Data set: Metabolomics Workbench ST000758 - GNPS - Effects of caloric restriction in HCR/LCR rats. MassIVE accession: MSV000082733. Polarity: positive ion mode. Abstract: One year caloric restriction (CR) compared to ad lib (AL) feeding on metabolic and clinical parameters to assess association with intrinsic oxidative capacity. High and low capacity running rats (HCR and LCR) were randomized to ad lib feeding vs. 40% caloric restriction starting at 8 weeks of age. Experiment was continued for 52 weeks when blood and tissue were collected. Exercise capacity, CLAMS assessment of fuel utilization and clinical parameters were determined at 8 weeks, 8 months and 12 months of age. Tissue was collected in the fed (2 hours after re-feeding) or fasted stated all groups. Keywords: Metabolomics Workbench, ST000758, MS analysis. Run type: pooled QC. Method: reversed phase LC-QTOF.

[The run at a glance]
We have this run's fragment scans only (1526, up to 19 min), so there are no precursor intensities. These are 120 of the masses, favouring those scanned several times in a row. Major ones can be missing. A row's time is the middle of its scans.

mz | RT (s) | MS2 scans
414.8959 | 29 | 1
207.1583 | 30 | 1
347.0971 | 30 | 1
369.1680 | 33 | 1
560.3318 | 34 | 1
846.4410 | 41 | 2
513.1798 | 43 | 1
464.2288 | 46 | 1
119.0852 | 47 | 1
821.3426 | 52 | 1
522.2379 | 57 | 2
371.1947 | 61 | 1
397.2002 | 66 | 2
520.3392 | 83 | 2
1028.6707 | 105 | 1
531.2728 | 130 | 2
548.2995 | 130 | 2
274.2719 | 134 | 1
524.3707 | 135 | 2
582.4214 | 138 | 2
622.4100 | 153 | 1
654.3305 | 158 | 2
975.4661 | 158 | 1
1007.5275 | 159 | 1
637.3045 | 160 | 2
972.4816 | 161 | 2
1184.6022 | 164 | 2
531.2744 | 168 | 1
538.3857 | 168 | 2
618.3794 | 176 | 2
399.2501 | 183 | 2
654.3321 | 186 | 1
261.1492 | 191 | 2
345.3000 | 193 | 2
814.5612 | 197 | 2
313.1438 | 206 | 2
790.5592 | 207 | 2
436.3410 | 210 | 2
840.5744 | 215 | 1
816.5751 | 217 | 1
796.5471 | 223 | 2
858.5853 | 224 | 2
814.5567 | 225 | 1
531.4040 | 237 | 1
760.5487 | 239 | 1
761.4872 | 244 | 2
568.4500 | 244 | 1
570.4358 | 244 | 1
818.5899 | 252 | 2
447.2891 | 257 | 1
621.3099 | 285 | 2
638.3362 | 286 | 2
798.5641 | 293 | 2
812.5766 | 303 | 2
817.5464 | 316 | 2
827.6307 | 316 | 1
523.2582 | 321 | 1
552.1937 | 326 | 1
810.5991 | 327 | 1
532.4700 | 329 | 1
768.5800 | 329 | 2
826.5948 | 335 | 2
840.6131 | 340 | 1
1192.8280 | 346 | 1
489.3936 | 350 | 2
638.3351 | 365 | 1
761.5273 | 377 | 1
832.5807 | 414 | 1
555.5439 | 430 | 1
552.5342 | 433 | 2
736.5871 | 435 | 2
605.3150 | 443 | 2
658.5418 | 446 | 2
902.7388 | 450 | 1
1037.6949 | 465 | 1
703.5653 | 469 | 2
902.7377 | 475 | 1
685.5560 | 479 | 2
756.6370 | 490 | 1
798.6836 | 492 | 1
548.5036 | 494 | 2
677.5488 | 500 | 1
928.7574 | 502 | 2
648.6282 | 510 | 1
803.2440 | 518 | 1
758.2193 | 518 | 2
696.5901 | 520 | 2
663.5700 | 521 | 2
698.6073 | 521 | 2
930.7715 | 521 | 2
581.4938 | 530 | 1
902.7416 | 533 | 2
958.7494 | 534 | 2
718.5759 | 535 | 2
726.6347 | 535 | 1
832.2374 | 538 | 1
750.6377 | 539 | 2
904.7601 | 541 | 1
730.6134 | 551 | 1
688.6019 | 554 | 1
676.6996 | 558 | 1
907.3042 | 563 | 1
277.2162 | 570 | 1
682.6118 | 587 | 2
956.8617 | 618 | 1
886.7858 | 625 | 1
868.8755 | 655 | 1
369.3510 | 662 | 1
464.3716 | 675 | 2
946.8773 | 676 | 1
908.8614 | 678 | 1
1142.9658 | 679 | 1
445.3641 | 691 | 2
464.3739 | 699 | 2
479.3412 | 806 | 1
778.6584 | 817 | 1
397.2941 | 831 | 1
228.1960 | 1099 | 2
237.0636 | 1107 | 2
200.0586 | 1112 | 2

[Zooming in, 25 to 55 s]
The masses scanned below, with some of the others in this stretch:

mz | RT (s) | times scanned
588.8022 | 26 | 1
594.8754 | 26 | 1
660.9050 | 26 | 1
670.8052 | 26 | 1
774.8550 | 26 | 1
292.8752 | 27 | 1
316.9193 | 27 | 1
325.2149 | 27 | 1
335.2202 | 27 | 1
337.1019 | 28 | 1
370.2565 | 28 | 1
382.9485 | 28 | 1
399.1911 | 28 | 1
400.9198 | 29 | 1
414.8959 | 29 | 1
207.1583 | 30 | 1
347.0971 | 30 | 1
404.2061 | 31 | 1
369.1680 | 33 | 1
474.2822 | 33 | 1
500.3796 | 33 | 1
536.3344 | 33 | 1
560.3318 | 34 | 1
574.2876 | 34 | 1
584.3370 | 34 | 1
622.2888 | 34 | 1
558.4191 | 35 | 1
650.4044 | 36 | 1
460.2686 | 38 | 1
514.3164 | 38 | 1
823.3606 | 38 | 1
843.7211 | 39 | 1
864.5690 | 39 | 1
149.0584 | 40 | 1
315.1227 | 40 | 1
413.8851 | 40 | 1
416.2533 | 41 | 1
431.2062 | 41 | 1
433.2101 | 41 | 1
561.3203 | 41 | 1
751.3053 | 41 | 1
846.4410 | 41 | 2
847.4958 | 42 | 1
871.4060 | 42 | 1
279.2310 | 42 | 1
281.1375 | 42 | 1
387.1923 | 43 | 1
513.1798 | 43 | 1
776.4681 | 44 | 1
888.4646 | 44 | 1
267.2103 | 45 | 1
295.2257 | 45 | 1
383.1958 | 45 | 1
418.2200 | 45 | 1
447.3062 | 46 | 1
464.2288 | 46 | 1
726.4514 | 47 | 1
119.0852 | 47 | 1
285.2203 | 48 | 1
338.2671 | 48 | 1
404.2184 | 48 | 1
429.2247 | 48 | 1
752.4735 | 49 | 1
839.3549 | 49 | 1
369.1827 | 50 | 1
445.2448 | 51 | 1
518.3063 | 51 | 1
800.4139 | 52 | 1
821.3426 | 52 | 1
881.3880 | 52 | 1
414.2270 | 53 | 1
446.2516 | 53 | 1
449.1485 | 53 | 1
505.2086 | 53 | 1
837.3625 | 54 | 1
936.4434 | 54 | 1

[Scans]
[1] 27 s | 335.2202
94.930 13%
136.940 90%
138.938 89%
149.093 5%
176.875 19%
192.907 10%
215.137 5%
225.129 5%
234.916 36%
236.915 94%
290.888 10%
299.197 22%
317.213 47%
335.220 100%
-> Ion formula C20H31O4+; adduct and structure open. A better scan would help confirm this. Much of the strong signal is not assigned to this ion.

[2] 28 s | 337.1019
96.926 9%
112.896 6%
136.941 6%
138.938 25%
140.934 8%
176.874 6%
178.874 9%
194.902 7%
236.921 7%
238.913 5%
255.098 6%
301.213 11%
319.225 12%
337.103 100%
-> Ion formula probably C18H18NaO5+. Another ion of the same compound would help confirm this.

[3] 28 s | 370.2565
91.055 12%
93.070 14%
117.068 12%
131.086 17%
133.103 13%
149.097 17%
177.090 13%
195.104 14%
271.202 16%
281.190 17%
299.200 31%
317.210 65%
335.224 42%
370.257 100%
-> Ion formula C20H36NO5+; adduct and structure open.
Annotated peaks: 370.257: precursor | 317.210: C20H29O3+ (loss of 2 H2O + NH3) | 299.200: C20H27O2+ | 281.190: C20H25O+ | 195.104: C14H13N+• | 149.097: C10H13O+ | 131.086: C10H11+ | 93.070: C7H9+ | 91.055: C7H7+

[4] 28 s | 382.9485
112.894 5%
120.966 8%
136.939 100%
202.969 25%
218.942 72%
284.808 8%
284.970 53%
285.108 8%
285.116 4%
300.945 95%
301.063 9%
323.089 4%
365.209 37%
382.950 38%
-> Likely inorganic or metal-containing ion.

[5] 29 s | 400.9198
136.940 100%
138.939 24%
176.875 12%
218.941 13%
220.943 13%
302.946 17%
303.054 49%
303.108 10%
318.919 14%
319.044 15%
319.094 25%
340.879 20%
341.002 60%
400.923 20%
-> Likely inorganic or metal-containing ion.

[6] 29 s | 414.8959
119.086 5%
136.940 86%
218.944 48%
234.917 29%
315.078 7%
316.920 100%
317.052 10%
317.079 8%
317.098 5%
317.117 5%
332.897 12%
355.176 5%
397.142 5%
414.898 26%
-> Likely inorganic or metal-containing ion.

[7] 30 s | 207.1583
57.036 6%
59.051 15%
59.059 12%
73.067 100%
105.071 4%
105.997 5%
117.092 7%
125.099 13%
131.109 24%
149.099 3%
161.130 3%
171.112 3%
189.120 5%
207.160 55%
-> Ion formula C10H23O4+; adduct and structure open. A better scan would help confirm this. Much of the strong signal is not assigned to this ion.

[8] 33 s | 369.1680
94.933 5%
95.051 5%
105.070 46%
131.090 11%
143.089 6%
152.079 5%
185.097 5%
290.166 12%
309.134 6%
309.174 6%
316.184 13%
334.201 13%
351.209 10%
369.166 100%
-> Small ions: 105.070 C8H9+.

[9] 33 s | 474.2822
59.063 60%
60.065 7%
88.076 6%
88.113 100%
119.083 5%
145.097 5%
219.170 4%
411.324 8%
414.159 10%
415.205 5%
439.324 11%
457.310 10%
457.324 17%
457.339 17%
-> Small ions: 145.097 C6H13N2O2+, 88.076 C4H10NO+.

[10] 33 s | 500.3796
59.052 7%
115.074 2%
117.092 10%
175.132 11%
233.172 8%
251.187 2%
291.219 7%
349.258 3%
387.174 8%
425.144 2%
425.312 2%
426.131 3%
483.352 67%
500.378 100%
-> [M+NH4]+ of C24H50O9; a weak lead is PPG (8), CC(O)COC(C)COC(C)COC(C)COC(C)COC(C)COC(C)COC(C)CO or something close to it. Class: Organooxygen compounds.
Ranked candidates for C24H50O9 [M+NH4]+: PPG (8), CC(O)COC(C)COC(C)COC(C)COC(C)COC(C)COC(C)COC(C)CO 0.19 | CC(O)COC(C)COC(C)COC(C)COCC(C)OCC(C)OCC(C)OCC(C)O 0.07 | OCCCOCCCOCCCOCCCOCCCOCCCOCCCOCCCO 0.06 | none of these 0.68
Annotated peaks: 500.378: precursor | 483.352: C24H51O9+ (loss of NH3) | 175.132: C9H19O3+ | 117.092: C6H13O2+

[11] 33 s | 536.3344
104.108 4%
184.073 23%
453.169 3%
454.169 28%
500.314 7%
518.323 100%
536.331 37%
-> Tentatively the lipid LPC 18:2;O (C26H50NO8P, [M+H]+).
Annotated peaks: 536.331: precursor | 518.323: C26H49NO7P+ (loss of H2O) | 500.314: C26H47NO6P+ (loss of 2 H2O) | 184.073: C5H15NO4P+

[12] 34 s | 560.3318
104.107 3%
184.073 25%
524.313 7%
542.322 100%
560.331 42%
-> Probably LPC 20:4;O, C28H50NO8P, as [M+H]+. A better scan would help confirm this.
Annotated peaks: 560.331: precursor | 542.322: C28H49NO7P+ (loss of H2O) | 524.313: C28H47NO6P+ (loss of 2 H2O) | 184.073: C5H15NO4P+

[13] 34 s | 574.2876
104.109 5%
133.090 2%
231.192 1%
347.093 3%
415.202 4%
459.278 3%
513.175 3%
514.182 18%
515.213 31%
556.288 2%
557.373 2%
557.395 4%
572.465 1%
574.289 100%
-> Comes out with scan 11, and the two masses fit one molecule, C26H50NO8P, as [M+H]+ there and [M+K]+ here. The ion is then C26H50KNO8P+.

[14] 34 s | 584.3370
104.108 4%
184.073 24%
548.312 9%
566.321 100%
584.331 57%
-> Tentatively the lipid LPC 22:6;O (C30H50NO8P, [M+H]+).
Annotated peaks: 584.331: precursor | 566.321: C30H49NO7P+ (loss of H2O) | 548.312: C30H47NO6P+ (loss of 2 H2O) | 184.073: C5H15NO4P+

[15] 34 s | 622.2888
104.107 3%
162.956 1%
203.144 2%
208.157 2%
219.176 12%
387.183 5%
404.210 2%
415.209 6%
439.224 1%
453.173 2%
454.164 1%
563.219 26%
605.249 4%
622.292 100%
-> Comes out with scan 14, and together they fit one molecule, C30H50NO8P, as [M+H]+ there and [M+K]+ here. Tentatively the lipid LPC 22:6;O (C30H50NO8P, [M+K]+). Another ion of the same compound would help confirm this.
Annotated peaks: 622.292: precursor | 563.219: C27H41KO8P+ (loss of C3H9N) | 203.144: C14H19O+ | 162.956: C2H5KO4P+ | 104.107: C5H14NO+

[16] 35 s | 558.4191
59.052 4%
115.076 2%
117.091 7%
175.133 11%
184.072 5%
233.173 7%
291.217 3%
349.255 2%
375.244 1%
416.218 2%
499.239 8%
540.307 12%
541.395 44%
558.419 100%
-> Tentatively PPG (9), CC(O)COC(C)COC(C)COC(C)COC(C)COC(C)COC(C)COC(C)COC(C)CO (C27H56O10, [M+NH4]+).
Ranked candidates for C27H56O10 [M+NH4]+: PPG (9), CC(O)COC(C)COC(C)COC(C)COC(C)COC(C)COC(C)COC(C)COC(C)CO 0.68 | none of these 0.32
Annotated peaks: 558.419: precursor | 541.395: C27H57O10+ (loss of NH3) | 291.217: C15H31O5+ | 233.173: C12H25O4+ | 175.133: C9H19O3+ | 117.091: C6H13O2+

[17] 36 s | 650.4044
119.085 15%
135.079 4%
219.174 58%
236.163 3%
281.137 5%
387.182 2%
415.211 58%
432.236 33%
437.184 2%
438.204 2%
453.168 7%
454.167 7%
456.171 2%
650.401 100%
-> Ranked ion formulas (unconfirmed): C39H56NO7+ 0.18.

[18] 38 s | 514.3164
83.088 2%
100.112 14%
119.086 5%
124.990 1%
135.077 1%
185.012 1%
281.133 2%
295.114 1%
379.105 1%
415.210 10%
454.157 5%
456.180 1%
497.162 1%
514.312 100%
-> Small ions: 119.086 C9H11+, 100.112 C6H14N+.

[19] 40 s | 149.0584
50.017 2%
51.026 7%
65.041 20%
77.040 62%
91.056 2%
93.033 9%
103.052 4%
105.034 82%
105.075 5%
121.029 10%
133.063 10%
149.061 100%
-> Cinnamic acid, C9H8O2, [M+H]+, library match (level 2). SMILES O=C(O)C=Cc1ccccc1. Class: Cinnamic acids and derivatives.
Annotated peaks: 149.061: precursor | 105.034: C7H5O+ (loss of C2H4O) | 93.033: C6H5O+ (loss of C3H4O) | 77.040: C6H5+ phenyl

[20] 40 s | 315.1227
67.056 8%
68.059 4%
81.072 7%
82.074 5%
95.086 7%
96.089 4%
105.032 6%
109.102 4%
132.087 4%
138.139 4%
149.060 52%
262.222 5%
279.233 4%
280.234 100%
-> Ion formula C18H19O5+; adduct and structure open. A better scan would help confirm this. Much of the strong signal is not assigned to this ion.

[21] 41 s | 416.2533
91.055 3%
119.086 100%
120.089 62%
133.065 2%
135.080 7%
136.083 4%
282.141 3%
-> Small ions: 119.086 C9H11+. Ranked ion formulas (unconfirmed): C23H34N3O4+ 0.20.

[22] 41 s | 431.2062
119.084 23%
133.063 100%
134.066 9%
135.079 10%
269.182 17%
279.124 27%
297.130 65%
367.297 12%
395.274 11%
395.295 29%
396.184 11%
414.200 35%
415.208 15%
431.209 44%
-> Ion formula probably C24H31O7+. A better scan would help confirm this.

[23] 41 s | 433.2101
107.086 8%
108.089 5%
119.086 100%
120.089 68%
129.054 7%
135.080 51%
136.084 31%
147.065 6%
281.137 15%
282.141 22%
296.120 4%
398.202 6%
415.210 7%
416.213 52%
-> Small ions: 119.086 C9H11+, 107.086 C8H11+. Ranked ion formulas (unconfirmed): C26H29N2O4+ 0.14.

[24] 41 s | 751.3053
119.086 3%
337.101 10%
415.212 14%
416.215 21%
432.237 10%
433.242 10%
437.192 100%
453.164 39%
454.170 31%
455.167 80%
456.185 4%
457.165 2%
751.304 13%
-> Ranked ion formulas (unconfirmed): C40H51N2O8S2+ 0.14.

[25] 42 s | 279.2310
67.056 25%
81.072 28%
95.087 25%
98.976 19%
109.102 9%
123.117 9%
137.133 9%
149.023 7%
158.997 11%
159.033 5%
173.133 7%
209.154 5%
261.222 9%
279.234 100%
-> Ion formula C18H31O2+; adduct and structure open.

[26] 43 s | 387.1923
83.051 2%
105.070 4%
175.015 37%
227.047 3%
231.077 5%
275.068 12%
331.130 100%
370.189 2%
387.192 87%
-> Losses from the precursor: C4H8 to 331.130. Ranked ion formulas (unconfirmed): C19H32O6P+ 0.42; C24H28NaO3+ 0.12; C21H27N2O5+ 0.09. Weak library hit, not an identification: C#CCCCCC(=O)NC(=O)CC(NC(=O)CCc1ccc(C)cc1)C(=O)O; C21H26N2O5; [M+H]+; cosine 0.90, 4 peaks.

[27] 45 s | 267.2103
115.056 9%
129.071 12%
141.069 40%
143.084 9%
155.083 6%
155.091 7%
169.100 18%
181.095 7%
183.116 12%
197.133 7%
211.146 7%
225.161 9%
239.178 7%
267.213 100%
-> Ion formula C20H27+; adduct and structure open. A better scan would help confirm this.

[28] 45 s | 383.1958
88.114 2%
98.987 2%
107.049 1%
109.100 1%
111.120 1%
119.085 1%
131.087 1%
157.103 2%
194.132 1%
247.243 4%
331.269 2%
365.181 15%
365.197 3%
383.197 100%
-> Unknown.

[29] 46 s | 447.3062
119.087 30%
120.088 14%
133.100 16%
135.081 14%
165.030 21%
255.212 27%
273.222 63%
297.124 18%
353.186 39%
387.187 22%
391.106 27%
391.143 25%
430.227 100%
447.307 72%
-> Small ions: 135.081 C9H11O+.

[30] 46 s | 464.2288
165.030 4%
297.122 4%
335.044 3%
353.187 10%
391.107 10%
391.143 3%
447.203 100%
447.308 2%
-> Losses from the precursor: NH3 to 447.203. Ranked ion formulas (unconfirmed): C25H35KN3O3+ 0.73. The first would be C25H35N3O3 as [M+K]+.

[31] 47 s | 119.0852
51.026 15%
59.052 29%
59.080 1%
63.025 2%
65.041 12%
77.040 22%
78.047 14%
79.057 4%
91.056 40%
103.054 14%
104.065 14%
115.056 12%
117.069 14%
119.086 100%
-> Ion formula probably C9H11+. Possibly formed in the source.

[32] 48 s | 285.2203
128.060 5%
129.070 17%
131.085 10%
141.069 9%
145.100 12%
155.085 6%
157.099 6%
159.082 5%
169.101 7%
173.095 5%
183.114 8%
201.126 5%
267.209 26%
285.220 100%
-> Ion formula probably C20H29O+. A better scan would help confirm this.

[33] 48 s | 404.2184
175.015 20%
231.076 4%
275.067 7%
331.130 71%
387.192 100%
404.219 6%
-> Likely metal adduct ion.

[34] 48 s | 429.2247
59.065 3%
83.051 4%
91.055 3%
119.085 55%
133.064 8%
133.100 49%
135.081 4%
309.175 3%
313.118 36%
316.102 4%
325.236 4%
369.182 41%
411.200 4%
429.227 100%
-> Small ions: 135.081 C9H11O+, 91.055 C7H7+.

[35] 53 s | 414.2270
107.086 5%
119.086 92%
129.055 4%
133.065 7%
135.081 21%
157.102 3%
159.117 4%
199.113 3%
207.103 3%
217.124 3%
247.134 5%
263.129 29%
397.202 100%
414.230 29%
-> Ion formula C24H32NO5+; adduct and structure open.
Annotated peaks: 414.230: precursor | 397.202: C24H29O5+ (loss of NH3) | 263.129: C15H19O4+ (loss of C9H13NO) | 247.134: C15H19O3+ (loss of C9H13NO2) | 135.081: C9H11O+ | 133.065: C9H9O+ | 129.055: C6H9O3+ | 119.086: C9H11+ | 107.086: C8H11+

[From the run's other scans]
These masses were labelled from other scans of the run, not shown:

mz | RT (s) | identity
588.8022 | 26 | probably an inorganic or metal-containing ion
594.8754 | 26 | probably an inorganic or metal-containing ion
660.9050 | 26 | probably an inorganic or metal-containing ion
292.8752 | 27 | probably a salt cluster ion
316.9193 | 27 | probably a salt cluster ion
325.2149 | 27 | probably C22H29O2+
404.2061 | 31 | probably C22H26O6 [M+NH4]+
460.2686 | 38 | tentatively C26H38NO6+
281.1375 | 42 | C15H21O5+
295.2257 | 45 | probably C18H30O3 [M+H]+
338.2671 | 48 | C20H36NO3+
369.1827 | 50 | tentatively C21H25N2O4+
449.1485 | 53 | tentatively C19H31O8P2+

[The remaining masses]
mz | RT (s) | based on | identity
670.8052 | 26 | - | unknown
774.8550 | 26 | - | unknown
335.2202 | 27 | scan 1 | probably C20H31O4+ (the spectrum may be mixed)
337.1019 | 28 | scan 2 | tentatively C18H18NaO5+
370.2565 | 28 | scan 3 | C20H36NO5+
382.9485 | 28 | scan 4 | probably an inorganic or metal-containing ion
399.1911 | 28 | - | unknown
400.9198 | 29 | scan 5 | probably an inorganic or metal-containing ion
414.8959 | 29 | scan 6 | probably an inorganic or metal-containing ion
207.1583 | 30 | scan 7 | probably C10H23O4+ (the spectrum may be mixed)
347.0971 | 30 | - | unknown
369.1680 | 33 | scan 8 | unknown
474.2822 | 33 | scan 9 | unknown
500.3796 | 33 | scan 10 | tentatively PPG (8) or an isomer, C24H50O9 [M+NH4]+, usually a lab contaminant
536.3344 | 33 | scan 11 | tentatively LPC 18:2;O, C26H50NO8P [M+H]+
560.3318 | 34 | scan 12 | likely LPC 20:4;O, C28H50NO8P [M+H]+
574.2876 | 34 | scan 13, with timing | probably [M+K]+ of the molecule that gives 536.3344 (tentatively LPC 18:2;O)
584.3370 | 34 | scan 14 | tentatively LPC 22:6;O, C30H50NO8P [M+H]+
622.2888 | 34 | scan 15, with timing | probably [M+K]+ of the molecule that gives 584.3370 (tentatively LPC 22:6;O)
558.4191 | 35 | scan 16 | tentatively PPG (9), C27H56O10 [M+NH4]+, usually a lab contaminant
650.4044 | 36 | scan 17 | unknown
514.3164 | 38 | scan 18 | unknown
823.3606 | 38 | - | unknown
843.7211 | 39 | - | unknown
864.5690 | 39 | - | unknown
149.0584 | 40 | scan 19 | putatively Cinnamic acid, C9H8O2 [M+H]+
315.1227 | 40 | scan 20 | probably C18H19O5+ (the spectrum may be mixed)
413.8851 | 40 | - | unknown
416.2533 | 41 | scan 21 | unknown
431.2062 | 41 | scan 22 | tentatively C24H31O7+
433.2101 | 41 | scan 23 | unknown
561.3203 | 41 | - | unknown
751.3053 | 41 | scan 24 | unknown
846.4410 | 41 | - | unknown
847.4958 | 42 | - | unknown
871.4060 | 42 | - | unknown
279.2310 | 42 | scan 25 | probably C18H31O2+
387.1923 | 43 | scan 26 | unknown
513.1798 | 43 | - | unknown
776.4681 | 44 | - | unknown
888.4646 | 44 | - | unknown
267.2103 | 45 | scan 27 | probably C20H27+
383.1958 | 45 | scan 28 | unknown
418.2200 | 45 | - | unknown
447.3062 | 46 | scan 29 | unknown
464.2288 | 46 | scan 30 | unknown
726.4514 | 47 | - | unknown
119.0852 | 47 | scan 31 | tentatively C9H11+
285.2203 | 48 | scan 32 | tentatively C20H29O+
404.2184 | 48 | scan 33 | probably a metal adduct ion
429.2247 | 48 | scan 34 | unknown
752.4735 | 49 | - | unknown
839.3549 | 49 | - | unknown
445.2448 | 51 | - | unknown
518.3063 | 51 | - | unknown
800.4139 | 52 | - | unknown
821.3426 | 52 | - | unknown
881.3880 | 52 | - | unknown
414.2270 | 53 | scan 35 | C24H32NO5+
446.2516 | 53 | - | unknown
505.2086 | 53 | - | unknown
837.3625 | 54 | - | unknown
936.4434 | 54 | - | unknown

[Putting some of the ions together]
- At 33 s, 2 masses probably come from one molecule, tentatively LPC 18:2;O (C26H50NO8P): 536.3344 [M+H]+ and 574.2876 [M+K]+.
- At 34 s, 2 masses probably come from one molecule, tentatively LPC 22:6;O (C30H50NO8P): 584.3370 [M+H]+ and 622.2888 [M+K]+.